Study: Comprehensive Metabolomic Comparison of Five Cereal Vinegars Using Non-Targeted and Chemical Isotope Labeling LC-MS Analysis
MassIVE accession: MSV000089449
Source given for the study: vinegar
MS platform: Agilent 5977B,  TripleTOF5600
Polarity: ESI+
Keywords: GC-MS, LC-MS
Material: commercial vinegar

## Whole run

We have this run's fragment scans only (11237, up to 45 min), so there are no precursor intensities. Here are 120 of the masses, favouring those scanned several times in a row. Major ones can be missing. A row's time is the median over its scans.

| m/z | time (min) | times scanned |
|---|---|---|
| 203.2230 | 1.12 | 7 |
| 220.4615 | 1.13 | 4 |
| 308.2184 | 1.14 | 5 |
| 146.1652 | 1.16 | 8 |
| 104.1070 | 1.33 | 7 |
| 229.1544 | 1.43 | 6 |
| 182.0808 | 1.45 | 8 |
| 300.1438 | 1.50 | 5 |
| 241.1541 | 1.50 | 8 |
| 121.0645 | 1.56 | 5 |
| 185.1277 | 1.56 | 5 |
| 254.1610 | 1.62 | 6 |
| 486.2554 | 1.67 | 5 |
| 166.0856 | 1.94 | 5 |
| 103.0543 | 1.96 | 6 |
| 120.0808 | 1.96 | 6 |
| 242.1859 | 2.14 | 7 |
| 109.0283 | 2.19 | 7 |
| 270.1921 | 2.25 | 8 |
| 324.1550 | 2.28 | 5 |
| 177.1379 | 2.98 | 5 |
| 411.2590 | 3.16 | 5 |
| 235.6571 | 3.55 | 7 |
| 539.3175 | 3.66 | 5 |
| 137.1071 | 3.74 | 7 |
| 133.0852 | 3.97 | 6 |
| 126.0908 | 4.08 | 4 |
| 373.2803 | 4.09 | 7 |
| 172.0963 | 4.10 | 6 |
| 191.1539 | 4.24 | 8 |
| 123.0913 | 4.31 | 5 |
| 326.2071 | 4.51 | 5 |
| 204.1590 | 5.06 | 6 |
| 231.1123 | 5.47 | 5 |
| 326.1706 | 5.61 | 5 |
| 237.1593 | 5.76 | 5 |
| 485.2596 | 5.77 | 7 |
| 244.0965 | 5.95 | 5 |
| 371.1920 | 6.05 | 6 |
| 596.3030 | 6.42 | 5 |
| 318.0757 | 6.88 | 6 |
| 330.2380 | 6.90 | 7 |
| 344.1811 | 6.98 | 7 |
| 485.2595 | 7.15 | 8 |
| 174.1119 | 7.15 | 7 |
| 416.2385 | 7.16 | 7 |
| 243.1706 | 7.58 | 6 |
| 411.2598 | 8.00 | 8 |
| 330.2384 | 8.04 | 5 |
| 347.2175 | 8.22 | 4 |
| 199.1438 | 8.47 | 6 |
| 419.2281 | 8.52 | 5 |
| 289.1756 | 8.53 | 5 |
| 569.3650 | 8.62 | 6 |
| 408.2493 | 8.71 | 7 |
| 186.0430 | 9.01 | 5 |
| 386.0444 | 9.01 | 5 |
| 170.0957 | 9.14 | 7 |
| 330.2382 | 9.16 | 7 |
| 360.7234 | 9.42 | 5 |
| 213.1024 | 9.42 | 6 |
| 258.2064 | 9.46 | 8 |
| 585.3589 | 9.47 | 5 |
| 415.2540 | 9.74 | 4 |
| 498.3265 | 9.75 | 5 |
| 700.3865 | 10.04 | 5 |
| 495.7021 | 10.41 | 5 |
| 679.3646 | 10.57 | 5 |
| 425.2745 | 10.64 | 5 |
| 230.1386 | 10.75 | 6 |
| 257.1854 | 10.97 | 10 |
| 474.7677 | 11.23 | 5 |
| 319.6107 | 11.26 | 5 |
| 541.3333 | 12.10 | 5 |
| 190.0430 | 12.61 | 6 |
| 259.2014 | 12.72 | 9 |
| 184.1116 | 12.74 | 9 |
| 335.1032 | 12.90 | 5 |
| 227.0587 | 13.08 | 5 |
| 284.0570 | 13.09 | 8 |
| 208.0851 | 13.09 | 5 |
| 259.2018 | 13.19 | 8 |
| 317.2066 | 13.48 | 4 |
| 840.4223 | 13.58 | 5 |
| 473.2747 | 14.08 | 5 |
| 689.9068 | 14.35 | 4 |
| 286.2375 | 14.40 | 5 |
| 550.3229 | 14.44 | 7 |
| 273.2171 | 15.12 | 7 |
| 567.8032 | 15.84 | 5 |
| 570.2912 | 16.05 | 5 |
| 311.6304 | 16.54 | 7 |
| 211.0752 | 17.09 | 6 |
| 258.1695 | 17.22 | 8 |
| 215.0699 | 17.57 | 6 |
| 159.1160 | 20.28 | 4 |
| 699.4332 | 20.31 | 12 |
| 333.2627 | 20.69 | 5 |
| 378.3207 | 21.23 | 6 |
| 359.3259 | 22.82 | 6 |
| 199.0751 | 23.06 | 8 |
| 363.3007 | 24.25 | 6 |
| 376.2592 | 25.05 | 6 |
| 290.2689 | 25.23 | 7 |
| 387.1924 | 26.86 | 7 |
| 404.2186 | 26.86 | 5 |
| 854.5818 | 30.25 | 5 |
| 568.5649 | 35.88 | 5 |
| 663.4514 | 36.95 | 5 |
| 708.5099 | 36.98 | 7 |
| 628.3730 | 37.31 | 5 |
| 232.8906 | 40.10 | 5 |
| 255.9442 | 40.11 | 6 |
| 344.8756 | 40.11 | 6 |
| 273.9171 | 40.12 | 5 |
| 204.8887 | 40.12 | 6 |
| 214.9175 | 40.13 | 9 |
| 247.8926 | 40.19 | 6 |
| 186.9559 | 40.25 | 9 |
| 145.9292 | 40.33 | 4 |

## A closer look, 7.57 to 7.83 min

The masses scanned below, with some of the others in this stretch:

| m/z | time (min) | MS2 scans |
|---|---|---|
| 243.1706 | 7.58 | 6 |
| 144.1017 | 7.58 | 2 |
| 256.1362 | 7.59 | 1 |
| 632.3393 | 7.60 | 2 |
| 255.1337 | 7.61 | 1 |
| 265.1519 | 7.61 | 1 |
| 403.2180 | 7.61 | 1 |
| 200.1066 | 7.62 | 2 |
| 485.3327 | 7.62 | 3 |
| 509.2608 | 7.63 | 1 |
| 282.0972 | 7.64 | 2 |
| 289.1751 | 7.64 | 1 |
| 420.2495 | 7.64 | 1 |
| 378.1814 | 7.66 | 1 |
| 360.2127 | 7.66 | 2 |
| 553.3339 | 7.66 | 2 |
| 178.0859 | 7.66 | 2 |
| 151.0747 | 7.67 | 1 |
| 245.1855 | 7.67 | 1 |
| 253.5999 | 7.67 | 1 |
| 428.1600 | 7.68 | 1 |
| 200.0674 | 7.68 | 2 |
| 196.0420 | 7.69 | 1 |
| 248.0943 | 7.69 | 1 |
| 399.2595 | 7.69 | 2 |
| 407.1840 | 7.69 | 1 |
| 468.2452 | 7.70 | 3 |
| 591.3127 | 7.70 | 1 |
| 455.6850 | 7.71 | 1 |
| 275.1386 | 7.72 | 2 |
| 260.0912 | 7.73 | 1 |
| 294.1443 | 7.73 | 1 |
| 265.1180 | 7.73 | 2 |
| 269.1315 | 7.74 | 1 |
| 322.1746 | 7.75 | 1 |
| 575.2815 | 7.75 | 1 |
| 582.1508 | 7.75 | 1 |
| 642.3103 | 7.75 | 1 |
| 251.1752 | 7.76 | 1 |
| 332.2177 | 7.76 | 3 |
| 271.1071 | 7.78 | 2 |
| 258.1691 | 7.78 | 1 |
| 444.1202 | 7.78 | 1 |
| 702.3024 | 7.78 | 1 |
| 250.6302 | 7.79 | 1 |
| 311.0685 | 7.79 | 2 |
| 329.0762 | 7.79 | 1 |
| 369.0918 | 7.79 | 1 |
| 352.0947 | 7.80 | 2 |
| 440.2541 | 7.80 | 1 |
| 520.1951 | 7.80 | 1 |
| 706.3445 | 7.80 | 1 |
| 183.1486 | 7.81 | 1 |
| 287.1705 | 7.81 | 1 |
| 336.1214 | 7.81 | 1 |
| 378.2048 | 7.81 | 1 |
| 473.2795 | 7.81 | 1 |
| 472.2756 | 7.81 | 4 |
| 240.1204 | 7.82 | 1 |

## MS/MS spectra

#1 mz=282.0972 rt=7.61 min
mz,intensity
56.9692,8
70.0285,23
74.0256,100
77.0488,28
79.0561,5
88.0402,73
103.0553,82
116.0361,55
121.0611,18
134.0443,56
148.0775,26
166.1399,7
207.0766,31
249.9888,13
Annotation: Best ion formula, uncertain: C13H16NO6+.

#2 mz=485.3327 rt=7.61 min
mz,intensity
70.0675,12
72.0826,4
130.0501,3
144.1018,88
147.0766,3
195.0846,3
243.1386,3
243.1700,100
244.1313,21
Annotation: [2M+H]+ of C12H22N2O3; a weak lead is CCOC(=O)C1CCCN1C(=O)C(N)C(C)C or something close to it. Estimated probability 0.55. Likely class: Carboxylic acids and derivatives. Another ion of the same compound would help confirm this.
Peak formulas, by exact mass: 243.1700 = C12H23N2O3+ | 144.1018 = C7H14NO2+

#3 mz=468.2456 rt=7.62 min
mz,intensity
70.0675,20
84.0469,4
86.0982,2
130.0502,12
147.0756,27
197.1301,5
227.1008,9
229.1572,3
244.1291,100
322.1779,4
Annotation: Ion C21H34N5O7+, likely [M+H]+ of C21H33N5O7; structure open. Estimated probability 1.00. Likely class: Polypeptides.
Peak formulas, by exact mass: 322.1779 = C16H24N3O4+ | 244.1291 = C10H18N3O4+ | 197.1301 = C10H17N2O2+ | 130.0502 = C5H8NO3+
Ranked candidates for C21H33N5O7 [M+H]+: 13% CCC(C)C(NC(=O)C1CCC(=O)N1)C(=O)N1CCCC1C(=O)NC(CCC(N)=O)C(=O)O (in silico) | 5% CC(C)CC(NC(=O)C1CCC(=O)N1)C(=O)N1CCCC1C(=O)NC(CCC(N)=O)C(=O)O (in silico) | 82% something else

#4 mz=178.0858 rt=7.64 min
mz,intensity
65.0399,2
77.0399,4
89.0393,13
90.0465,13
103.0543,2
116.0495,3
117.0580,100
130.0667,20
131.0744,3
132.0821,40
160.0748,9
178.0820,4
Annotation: Ion C10H12NO2+, likely [M+H]+ of C10H11NO2; structure open. Estimated probability 0.98. Likely class: Pyridines and derivatives.
Peak formulas, by exact mass: 132.0821 = C9H10N+ (loss of CH2O2) | 117.0580 = C8H7N+• | 90.0465 = C7H6+• | 89.0393 = C7H5+ (loss of C3H7NO2)
Ranked candidates for C10H11NO2 [M+H]+: 15% 5,6,7,8-tetrahydroquinoline-8-carboxylic acid, O=C(O)C1CCCc2cccnc21 | 85% something else

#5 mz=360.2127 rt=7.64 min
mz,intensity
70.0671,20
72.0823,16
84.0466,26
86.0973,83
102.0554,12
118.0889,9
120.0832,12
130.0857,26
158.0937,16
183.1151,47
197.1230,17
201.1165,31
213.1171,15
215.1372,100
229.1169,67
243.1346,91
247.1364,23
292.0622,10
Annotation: Best ion formula, uncertain: C16H30N3O6+. This spectrum alone may not be enough to confirm it.

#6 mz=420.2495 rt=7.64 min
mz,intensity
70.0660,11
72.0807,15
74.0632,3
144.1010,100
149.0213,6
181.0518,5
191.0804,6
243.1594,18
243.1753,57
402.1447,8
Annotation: Fragments with one fitting formula: 72.0807 C4H10N+, 70.0660 C4H8N+. No formula scored well. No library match.

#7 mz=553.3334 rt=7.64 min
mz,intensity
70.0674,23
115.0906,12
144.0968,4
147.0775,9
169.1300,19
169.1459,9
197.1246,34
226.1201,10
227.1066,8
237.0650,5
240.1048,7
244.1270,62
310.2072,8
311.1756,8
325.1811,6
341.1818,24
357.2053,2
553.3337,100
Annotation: Ion C26H45N6O7+, likely [M+H]+ of C26H44N6O7; structure open. Estimated probability 0.95. Likely class: Polypeptides.
Peak formulas, by exact mass: 553.3337 = C26H45N6O7+ precursor | 341.1818 = C15H25N4O5+ | 310.2072 = C11H28N5O5+ | 244.1270 = C5H18N5O6+ | 227.1066 = C15H15O2+ | 197.1246 = C5H17N4O4+ | 169.1459 = C8H17N4+ | 147.0775 = C5H11N2O3+

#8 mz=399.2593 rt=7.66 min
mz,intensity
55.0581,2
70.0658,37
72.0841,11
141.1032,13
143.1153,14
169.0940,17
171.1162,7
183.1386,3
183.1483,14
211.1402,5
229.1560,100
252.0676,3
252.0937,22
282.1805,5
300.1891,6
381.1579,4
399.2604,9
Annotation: [M+H]+ of C19H34N4O5; a weak lead is CCC(C)C(NC(=O)C1CCCN1C(=O)C(NC(=O)C(C)N)C(C)C)C(=O)O or something close to it. Estimated probability 0.52.
Peak formulas, by exact mass: 399.2604 = C19H35N4O5+ precursor | 282.1805 = C14H24N3O3+ | 229.1560 = C11H21N2O3+ | 211.1402 = C6H19N4O4+ | 183.1483 = C10H19N2O+ | 171.1162 = C13H15+ | 141.1032 = C7H13N2O+ | 70.0658 = C4H8N+
Ranked candidates for C19H34N4O5 [M+H]+: 19% CCC(C)C(NC(=O)C1CCCN1C(=O)C(NC(=O)C(C)N)C(C)C)C(=O)O | 3% CC(C)CC(NC(=O)C1CCCN1C(=O)C(NC(=O)C(C)N)C(C)C)C(=O)O (in silico) | 78% something else

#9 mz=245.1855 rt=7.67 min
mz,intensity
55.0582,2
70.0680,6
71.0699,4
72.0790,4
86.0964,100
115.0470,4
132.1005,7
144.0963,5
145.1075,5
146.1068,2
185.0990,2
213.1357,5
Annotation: Ion C12H25N2O3+, likely [M+H]+ of C12H24N2O3; structure open. Estimated probability 0.91. Likely class: Carboxylic acids and derivatives.
Peak formulas, by exact mass: 86.0964 = C5H12N+
Ranked candidates for C12H24N2O3 [M+H]+: 17% Leucylleucine, CC(C)CC(N)C(=O)NC(CC(C)C)C(=O)O | 10% H-Leu-Ile-OH, CCC(C)C(NC(=O)C(N)CC(C)C)C(=O)O | 4% H-Ile-Leu-OH, CCC(C)C(N)C(=O)NC(CC(C)C)C(=O)O | 69% something else

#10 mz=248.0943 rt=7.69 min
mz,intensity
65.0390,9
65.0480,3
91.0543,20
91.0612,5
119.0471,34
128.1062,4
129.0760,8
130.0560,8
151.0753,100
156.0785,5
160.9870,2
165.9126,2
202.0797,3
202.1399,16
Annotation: Fragments with one fitting formula: 91.0543 C7H7+, 65.0390 C5H5+. No formula scored well. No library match.

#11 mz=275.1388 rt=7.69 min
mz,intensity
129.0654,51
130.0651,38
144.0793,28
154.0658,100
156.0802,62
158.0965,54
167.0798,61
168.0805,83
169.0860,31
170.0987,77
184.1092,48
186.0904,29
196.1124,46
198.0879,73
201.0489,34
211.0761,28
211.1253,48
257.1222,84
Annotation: Best ion formula, uncertain: C15H19N2O3+. This scan alone may not settle the call.

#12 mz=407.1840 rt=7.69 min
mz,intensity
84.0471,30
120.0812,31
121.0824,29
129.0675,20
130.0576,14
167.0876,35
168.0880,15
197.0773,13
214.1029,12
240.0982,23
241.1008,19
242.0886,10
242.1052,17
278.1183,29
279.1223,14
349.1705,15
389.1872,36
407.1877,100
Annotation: Fragments with one fitting formula: 120.0812 C8H10N+. No formula scored well. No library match.

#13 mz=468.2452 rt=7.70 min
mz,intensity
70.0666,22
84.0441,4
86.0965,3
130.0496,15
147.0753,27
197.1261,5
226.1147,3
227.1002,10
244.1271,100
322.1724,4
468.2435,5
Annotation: Ion C21H34N5O7+, likely [M+H]+ of C21H33N5O7; structure open. Estimated probability 1.00. Likely class: Polypeptides.
Peak formulas, by exact mass: 468.2435 = C21H34N5O7+ precursor | 244.1271 = C5H18N5O6+ | 197.1261 = C5H17N4O4+ | 130.0496 = C5H8NO3+
Ranked candidates for C21H33N5O7 [M+H]+: 13% CCC(C)C(NC(=O)C1CCC(=O)N1)C(=O)N1CCCC1C(=O)NC(CCC(N)=O)C(=O)O (in silico) | 5% CC(C)CC(NC(=O)C1CCC(=O)N1)C(=O)N1CCCC1C(=O)NC(CCC(N)=O)C(=O)O (in silico) | 82% something else

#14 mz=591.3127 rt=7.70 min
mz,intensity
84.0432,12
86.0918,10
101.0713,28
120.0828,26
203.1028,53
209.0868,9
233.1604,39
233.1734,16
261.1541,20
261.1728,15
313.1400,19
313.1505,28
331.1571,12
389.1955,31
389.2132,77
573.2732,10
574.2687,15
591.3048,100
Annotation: Fragments with one fitting formula: 101.0713 C4H9N2O+. No formula scored well. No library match.

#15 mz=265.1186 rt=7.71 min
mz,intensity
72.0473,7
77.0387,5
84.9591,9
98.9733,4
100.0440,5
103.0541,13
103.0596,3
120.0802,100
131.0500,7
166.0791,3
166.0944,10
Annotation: Fragments with one fitting formula: 103.0541 C8H7+. Candidate ion formulas, none certain: C13H17N2O4+ 0.32. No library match.

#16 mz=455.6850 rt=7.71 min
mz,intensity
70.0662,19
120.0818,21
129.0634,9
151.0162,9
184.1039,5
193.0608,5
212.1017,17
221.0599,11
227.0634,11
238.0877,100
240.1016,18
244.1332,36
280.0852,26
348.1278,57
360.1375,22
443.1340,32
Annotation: Fragments with one fitting formula: 120.0818 C8H10N+, 70.0662 C4H8N+. No formula scored well. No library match.

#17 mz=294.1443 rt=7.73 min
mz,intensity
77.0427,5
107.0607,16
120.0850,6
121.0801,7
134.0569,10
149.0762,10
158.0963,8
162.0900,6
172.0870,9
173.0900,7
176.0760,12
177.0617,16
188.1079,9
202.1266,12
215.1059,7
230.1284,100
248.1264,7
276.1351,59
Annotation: Ion C14H20N3O4+, likely [M+H]+ of C14H19N3O4; structure open. Estimated probability 0.90.
Peak formulas, by exact mass: 276.1351 = C14H18N3O3+ (loss of H2O) | 230.1284 = C13H16N3O+ (loss of CH2O2 + H2O) | 188.1079 = C12H14NO+ | 172.0870 = C10H10N3+ | 158.0963 = C11H12N+ | 134.0569 = C3H8N3O3+ | 107.0607 = C6H7N2+

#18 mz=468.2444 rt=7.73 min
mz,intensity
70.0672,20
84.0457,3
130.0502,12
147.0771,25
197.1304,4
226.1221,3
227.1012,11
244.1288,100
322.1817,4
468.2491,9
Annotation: Ion C21H34N5O7+, likely [M+H]+ of C21H33N5O7; structure open. Estimated probability 1.00. Likely class: Polypeptides.
Peak formulas, by exact mass: 468.2491 = C21H34N5O7+ precursor | 244.1288 = C10H18N3O4+ | 147.0771 = C5H11N2O3+ | 130.0502 = C5H8NO3+
Ranked candidates for C21H33N5O7 [M+H]+: 13% CCC(C)C(NC(=O)C1CCC(=O)N1)C(=O)N1CCCC1C(=O)NC(CCC(N)=O)C(=O)O (in silico) | 5% CC(C)CC(NC(=O)C1CCC(=O)N1)C(=O)N1CCCC1C(=O)NC(CCC(N)=O)C(=O)O (in silico) | 82% something else

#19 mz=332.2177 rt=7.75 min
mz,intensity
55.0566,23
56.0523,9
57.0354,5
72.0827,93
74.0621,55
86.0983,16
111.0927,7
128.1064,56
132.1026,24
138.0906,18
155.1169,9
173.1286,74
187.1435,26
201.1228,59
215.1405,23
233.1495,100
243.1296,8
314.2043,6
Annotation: Ion C15H30N3O5+, likely [M+H]+ of C15H29N3O5; structure open. Estimated probability 0.97. Likely class: Polypeptides.
Peak formulas, by exact mass: 233.1495 = C10H21N2O4+ (loss of C5H9NO) | 215.1405 = C10H19N2O3+ | 201.1228 = C9H17N2O3+ | 187.1435 = C9H19N2O2+ | 173.1286 = C8H17N2O2+ | 138.0906 = C8H12NO+ | 132.1026 = C6H14NO2+ | 128.1064 = C7H14NO+ | 111.0927 = C6H11N2+
Ranked candidates for C15H29N3O5 [M+H]+: 16% Val-Thr-Leu, CC(C)CC(NC(=O)C(NC(=O)C(N)C(C)C)C(C)O)C(=O)O | 6% Val-Thr-Ile, CCC(C)C(NC(=O)C(NC(=O)C(N)C(C)C)C(C)O)C(=O)O | 78% something else

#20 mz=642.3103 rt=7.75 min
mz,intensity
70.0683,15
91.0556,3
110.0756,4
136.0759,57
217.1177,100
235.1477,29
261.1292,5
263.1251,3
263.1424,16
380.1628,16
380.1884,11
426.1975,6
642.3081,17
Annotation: Ion C32H44N5O9+, likely [M+H]+ of C32H43N5O9; structure open. Estimated probability 0.95. Likely class: Polypeptides.
Peak formulas, by exact mass: 642.3081 = C32H44N5O9+ precursor | 426.1975 = C18H28N5O7+ | 380.1884 = C23H26NO4+ | 263.1424 = C19H19O+ | 261.1292 = C19H17O+ | 235.1477 = C18H19+ | 217.1177 = C9H17N2O4+ | 136.0759 = C8H10NO+
Ranked candidates for C32H43N5O9 [M+H]+: 11% CC(C)C(NC(=O)C(N)Cc1ccc(O)cc1)C(=O)NC(Cc1ccc(O)cc1)C(=O)N1CCCC1C(=O)NC(C(=O)O)C(C)O (in silico) | 89% something else

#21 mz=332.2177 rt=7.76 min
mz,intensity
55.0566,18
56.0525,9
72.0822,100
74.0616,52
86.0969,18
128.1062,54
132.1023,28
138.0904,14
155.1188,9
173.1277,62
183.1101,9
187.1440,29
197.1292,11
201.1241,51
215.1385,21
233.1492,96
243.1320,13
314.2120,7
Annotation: Composition C15H30N3O5+; not identified further. Estimated probability 1.00. Likely class: Polypeptides.
Peak formulas, by exact mass: 233.1492 = C10H21N2O4+ (loss of C5H9NO) | 215.1385 = C10H19N2O3+ | 201.1241 = C9H17N2O3+ | 197.1292 = C10H17N2O2+ | 187.1440 = C9H19N2O2+ | 173.1277 = C8H17N2O2+ | 155.1188 = C8H15N2O+ | 132.1023 = C6H14NO2+ | 128.1062 = C7H14NO+ | 86.0969 = C5H12N+

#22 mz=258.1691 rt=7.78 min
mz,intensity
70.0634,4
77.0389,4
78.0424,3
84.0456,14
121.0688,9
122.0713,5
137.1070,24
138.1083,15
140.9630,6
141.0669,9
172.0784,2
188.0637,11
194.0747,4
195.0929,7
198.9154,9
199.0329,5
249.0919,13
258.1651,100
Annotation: Fragments with one fitting formula: 137.1070 C8H13N2+. No formula scored well. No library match.

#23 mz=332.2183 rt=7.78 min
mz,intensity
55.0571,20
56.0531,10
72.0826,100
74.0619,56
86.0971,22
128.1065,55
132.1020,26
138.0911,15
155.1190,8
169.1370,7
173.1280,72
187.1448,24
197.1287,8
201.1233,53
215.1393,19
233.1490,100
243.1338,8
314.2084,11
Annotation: Composition C15H30N3O5+; not identified further. Estimated probability 1.00.
Peak formulas, by exact mass: 314.2084 = C15H28N3O4+ (loss of H2O) | 243.1338 = C11H19N2O4+ (loss of C4H11NO) | 233.1490 = C10H21N2O4+ (loss of C5H9NO) | 215.1393 = C10H19N2O3+ | 201.1233 = C9H17N2O3+ | 197.1287 = C10H17N2O2+ | 187.1448 = C9H19N2O2+ | 173.1280 = C8H17N2O2+ | 155.1190 = C8H15N2O+ | 138.0911 = C8H12NO+ | 132.1020 = C6H14NO2+ | 128.1065 = C7H14NO+ | 86.0971 = C5H12N+

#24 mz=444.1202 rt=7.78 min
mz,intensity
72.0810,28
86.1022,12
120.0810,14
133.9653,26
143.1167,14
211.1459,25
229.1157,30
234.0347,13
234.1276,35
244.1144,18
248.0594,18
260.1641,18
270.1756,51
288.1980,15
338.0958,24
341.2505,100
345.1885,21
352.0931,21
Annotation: Fragments with one fitting formula: 120.0810 C8H10N+, 72.0810 C4H10N+. No formula scored well. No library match.

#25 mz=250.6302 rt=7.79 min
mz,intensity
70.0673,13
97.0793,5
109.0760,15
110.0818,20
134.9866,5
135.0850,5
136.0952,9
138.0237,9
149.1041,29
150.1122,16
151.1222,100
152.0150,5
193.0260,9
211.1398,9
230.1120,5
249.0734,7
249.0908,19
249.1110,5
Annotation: No formula scored well. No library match.

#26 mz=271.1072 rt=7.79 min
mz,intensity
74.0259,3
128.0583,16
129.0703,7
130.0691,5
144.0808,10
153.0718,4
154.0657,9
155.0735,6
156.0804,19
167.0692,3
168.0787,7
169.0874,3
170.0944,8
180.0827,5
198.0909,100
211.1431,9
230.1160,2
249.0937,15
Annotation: Ion C15H15N2O3+, likely [M+H]+ of C15H14N2O3; structure open. Estimated probability 0.93.
Peak formulas, by exact mass: 198.0909 = C13H12NO+ (loss of C2H3NO2) | 156.0804 = C11H10N+ | 154.0657 = C11H8N+ | 144.0808 = C10H10N+ | 129.0703 = C10H9+

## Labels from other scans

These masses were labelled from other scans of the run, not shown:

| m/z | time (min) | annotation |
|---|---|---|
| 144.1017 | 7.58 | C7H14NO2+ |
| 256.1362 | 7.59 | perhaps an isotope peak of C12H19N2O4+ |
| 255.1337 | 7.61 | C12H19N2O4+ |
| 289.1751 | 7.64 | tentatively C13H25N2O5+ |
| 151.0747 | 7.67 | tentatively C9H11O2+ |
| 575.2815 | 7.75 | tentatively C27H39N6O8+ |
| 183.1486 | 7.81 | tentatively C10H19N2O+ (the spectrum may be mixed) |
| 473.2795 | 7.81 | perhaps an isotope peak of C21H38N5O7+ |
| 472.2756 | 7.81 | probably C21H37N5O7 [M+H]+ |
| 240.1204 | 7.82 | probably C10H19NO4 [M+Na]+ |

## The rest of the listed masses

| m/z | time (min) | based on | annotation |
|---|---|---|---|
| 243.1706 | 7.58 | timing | probably [M+H]+ of the molecule that gives 485.3327 (tentatively CCOC(=O)C1CCCN1C(=O)C(N)C(C)C or an isomer) |
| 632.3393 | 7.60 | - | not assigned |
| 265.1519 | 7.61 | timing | probably [M+Na]+ of the molecule that gives 485.3327 (tentatively CCOC(=O)C1CCCN1C(=O)C(N)C(C)C or an isomer) |
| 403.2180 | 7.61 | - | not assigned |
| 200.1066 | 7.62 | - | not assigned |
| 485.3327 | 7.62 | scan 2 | tentatively CCOC(=O)C1CCCN1C(=O)C(N)C(C)C or an isomer, C12H22N2O3 [2M+H]+ |
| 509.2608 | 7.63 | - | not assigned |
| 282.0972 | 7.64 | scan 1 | tentatively C13H16NO6+ |
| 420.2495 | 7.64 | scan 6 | not assigned |
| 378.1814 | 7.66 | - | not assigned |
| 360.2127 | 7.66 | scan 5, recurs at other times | tentatively C16H30N3O6+ (perhaps background, or a peak's tail) |
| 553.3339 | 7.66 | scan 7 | probably C26H44N6O7 [M+H]+ |
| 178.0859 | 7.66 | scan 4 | probably C10H11NO2 [M+H]+ |
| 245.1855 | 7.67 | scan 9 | probably C12H24N2O3 [M+H]+ |
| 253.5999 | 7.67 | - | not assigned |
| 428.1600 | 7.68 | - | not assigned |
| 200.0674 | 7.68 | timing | probably [M+Na]+ of the molecule that gives 178.0859 (C10H11NO2) |
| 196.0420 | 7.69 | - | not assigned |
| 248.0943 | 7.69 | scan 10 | not assigned |
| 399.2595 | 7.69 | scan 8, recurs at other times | tentatively CCC(C)C(NC(=O)C1CCCN1C(=O)C(NC(=O)C(C)N)C(C)C)C(=O)O or an isomer, C19H34N4O5 [M+H]+ (perhaps background, or a peak's tail) |
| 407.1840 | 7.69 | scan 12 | not assigned |
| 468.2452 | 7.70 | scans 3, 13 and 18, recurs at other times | probably C21H33N5O7 [M+H]+ (perhaps background, or a peak's tail) |
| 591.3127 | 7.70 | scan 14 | not assigned |
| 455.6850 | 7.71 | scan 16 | not assigned |
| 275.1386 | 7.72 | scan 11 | tentatively C15H19N2O3+ |
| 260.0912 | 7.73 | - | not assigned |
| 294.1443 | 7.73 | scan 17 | probably C14H19N3O4 [M+H]+ |
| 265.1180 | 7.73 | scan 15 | not assigned |
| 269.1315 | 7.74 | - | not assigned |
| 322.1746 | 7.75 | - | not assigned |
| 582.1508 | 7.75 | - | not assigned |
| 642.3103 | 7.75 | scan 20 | probably C32H43N5O9 [M+H]+ |
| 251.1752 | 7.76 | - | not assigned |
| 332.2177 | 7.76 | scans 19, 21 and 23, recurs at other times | probably C15H29N3O5 [M+H]+ (perhaps background, or a peak's tail) |
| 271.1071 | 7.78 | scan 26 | probably C15H14N2O3 [M+H]+ |
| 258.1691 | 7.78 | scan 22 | not assigned |
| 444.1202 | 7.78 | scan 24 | not assigned |
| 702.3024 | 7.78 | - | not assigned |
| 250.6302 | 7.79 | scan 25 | not assigned |
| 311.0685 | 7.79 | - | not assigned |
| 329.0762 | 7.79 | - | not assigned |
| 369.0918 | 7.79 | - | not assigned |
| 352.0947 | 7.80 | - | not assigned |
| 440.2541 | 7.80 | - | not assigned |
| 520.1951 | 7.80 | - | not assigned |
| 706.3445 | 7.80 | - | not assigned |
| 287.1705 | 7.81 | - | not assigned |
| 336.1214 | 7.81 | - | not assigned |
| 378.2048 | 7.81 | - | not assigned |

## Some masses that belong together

- At 7.62 min, 3 masses probably come from one molecule, tentatively CCOC(=O)C1CCCN1C(=O)C(N)C(C)C or an isomer (C12H22N2O3): 485.3327 [2M+H]+, 243.1706 [M+H]+ and 265.1519 [M+Na]+.
- At 7.66 min, 2 masses probably come from one molecule, C10H11NO2: 178.0859 [M+H]+ and 200.0674 [M+Na]+.